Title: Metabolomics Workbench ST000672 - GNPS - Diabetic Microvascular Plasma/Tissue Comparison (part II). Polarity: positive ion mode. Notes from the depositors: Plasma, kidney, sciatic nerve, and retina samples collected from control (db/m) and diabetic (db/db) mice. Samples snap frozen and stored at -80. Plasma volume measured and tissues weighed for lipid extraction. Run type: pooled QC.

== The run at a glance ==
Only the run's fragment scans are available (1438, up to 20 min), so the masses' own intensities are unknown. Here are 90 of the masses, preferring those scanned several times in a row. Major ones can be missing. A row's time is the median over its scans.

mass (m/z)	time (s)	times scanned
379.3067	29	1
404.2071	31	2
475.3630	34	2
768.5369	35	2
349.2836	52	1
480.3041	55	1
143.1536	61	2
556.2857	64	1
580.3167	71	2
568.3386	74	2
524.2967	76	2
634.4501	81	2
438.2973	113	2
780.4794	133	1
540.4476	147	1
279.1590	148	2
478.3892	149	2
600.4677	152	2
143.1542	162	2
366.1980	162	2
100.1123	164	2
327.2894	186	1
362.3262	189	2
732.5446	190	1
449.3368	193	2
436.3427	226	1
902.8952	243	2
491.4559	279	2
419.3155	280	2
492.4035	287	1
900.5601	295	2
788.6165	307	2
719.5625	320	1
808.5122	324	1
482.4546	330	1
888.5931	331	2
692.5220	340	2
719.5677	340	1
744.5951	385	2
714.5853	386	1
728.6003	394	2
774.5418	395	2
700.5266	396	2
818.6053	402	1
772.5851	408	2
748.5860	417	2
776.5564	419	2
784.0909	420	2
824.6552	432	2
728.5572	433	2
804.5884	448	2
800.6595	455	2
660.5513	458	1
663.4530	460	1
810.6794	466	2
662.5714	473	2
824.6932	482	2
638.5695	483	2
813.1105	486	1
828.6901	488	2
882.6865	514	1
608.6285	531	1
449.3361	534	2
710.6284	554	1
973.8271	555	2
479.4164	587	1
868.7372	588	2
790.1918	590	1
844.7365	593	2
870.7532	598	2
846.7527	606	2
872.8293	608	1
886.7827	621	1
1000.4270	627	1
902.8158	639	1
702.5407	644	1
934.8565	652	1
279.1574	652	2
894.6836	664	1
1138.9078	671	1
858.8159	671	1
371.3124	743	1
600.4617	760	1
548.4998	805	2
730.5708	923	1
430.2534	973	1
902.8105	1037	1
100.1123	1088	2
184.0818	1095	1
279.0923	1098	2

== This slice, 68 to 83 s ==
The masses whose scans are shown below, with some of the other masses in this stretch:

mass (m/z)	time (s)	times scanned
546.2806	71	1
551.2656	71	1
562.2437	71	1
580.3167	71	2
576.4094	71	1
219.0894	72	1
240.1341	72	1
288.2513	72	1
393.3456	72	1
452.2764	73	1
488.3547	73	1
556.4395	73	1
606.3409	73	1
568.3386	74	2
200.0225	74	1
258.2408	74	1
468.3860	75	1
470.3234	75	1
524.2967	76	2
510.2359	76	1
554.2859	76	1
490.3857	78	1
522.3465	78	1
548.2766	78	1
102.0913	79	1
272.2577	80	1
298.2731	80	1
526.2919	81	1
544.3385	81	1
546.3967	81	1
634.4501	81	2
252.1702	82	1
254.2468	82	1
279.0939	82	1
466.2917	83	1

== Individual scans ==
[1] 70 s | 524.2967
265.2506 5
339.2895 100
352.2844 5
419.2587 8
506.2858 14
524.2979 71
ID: A weak lead: LPS 18:1, C24H46NO9P, [M+H]+. Confidence 0.52.
Peaks: m/z 524.2979 C24H47NO9P+ (precursor); m/z 506.2858 C24H45NO8P+ (loss of H2O); m/z 419.2587 C21H40O6P+; m/z 352.2844 C21H38NO3+; m/z 339.2895 C21H39O3+

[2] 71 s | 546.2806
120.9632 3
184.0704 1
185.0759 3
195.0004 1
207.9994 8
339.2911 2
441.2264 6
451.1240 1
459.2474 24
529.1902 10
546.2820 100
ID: Appears at about the same time as scan 1, and together they fit one molecule, C24H46NO9P, as [M+H]+ there and [M+Na]+ here. Probably LPS 18:1, C24H46NO9P, as [M+Na]+. Confidence 0.85.
Peaks: m/z 546.2820 C24H46NNaO9P+ (precursor); m/z 459.2474 C21H41NaO7P+ (loss of C3H5NO2); m/z 339.2911 C21H39O3+

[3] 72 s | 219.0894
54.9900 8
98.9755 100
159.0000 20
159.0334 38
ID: Likely metal adduct ion. Confidence 0.71.

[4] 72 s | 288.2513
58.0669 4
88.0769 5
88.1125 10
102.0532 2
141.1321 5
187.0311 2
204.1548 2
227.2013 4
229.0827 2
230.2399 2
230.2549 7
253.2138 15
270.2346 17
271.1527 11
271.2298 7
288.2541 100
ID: Fragments with one fitting formula: 88.1125 C5H14N+, 88.0769 C4H10NO+. No confident formula. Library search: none.

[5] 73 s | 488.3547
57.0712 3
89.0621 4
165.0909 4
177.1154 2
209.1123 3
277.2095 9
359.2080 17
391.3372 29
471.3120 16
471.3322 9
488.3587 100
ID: The ion is C26H50NO7+. This scan alone may not settle the call.

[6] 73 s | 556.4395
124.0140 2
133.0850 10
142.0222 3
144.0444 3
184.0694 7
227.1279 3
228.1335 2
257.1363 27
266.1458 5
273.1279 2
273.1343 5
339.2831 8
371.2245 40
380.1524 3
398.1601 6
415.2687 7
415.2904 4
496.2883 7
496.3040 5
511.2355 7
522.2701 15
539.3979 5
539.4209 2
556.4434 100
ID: Ion formula probably C28H62NO9+. This scan alone may not settle the call.

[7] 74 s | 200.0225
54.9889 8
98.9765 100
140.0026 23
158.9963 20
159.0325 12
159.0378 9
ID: Reads as calcium adduct ion (CaC6H10NO4+). Confidence 0.80.

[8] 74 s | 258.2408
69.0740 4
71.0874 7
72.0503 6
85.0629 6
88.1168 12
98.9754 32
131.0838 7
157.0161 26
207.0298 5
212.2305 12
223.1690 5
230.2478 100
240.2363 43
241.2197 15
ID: The ion is C15H32NO2+. This scan alone may not settle the call.

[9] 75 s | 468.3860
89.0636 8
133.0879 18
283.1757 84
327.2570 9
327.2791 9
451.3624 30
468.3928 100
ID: The ion is C24H54NO7+. Confidence 1.00. Likely class: Organooxygen compounds.
Peaks: m/z 468.3928 C24H54NO7+ (precursor); m/z 451.3624 C24H51O7+ (loss of NH3); m/z 283.1757 C12H27O7+

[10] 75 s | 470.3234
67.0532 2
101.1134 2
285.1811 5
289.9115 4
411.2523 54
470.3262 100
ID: Neutral losses: C3H9N to 411.2523. Tentative formulas, best first: C22H49NO7P+ 0.18. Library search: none.

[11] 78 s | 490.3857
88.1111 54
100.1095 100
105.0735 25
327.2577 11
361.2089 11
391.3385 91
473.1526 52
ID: Ion formula probably C30H52NO4+. This scan alone may not settle the call.

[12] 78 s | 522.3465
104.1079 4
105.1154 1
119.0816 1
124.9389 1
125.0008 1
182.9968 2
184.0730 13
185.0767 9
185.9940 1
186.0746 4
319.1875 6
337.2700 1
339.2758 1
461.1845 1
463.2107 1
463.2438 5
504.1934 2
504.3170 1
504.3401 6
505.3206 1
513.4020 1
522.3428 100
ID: Ion formula probably C26H51NO7P+. The selected precursor is its M+2 isotope peak.

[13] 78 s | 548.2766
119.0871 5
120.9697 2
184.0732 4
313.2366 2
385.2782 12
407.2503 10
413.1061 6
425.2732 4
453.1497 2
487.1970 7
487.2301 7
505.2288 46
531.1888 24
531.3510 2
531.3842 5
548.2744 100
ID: Ion formula probably C27H44NNaO7P+. This scan alone may not settle the call.

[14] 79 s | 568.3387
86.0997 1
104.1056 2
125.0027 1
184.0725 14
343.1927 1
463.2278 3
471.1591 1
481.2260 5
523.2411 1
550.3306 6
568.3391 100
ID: Level 3: C30H50NO7P | [M+H]+ | LPC 22:6 or isomer.
Peaks: m/z 568.3391 C30H51NO7P+ (precursor); m/z 550.3306 C30H49NO6P+ (loss of H2O); m/z 184.0725 C5H15NO4P+

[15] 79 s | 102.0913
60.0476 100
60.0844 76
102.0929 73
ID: Ion formula probably C5H12NO+.

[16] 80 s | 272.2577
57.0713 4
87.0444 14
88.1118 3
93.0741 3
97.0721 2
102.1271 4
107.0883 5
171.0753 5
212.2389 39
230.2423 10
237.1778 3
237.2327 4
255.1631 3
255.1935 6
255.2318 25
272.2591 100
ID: The ion is C16H34NO2+. This scan alone may not settle the call. Confidence 0.97.
Peaks: m/z 272.2591 C16H34NO2+ (precursor); m/z 255.2318 C16H31O2+ (loss of NH3); m/z 212.2389 C14H30N+ (loss of C2H4O2); m/z 102.1271 C6H16N+; m/z 88.1118 C5H14N+; m/z 87.0444 C4H7O2+

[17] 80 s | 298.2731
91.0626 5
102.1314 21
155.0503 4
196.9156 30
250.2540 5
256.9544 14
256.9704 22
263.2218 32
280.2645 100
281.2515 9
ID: The ion is C18H36NO2+.

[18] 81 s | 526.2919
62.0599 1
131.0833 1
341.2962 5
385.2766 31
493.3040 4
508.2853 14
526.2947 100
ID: Level 3: LPE 22:6 | C27H44NO7P | [M+H]+. Double-bond position and branching are not determined.
Peaks: m/z 526.2947 C27H45NO7P+ (precursor); m/z 508.2853 C27H43NO6P+ (loss of H2O); m/z 385.2766 C25H37O3+; m/z 62.0599 C2H8NO+

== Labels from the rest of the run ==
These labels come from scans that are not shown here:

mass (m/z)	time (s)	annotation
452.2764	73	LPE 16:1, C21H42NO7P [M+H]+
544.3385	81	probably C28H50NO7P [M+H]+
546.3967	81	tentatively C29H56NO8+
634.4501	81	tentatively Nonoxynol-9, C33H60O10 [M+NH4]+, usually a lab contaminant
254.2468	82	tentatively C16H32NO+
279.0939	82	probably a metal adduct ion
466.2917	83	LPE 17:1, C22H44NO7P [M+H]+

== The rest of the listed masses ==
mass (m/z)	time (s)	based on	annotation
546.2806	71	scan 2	likely LPS 18:1, C24H46NO9P [M+Na]+
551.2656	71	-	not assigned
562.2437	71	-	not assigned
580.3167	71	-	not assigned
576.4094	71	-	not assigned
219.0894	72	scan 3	probably a metal adduct ion
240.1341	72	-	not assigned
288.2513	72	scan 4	not assigned
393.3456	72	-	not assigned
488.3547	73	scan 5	probably C26H50NO7+
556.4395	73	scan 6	tentatively C28H62NO9+, in a PEG-type series, so probably a contaminant
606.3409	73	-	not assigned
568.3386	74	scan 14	tentatively LPC 22:6 or an isomer, C30H50NO7P [M+H]+
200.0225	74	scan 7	probably a calcium adduct ion
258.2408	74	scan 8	probably C15H32NO2+
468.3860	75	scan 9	C24H54NO7+, in a PEG-type series, so probably a contaminant
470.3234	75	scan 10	not assigned
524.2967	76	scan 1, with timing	probably [M+H]+ of the molecule that gives 546.2806 (likely LPS 18:1)
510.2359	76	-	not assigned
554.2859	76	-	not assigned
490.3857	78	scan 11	tentatively C30H52NO4+
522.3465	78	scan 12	perhaps an isotope peak of C26H51NO7P+
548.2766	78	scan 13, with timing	probably [M+Na]+ of the molecule that gives 526.2919 (LPE 22:6)
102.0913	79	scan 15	tentatively C5H12NO+
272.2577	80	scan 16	probably C16H34NO2+
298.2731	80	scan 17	probably C18H36NO2+
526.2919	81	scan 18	LPE 22:6, C27H44NO7P [M+H]+
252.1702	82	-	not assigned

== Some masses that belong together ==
- At 71 s, 2 masses probably come from one molecule, likely LPS 18:1 (C24H46NO9P): 546.2806 [M+Na]+ and 524.2967 [M+H]+.
- At 81 s, 2 masses probably come from one molecule, LPE 22:6 (C27H44NO7P): 526.2919 [M+H]+ and 548.2766 [M+Na]+.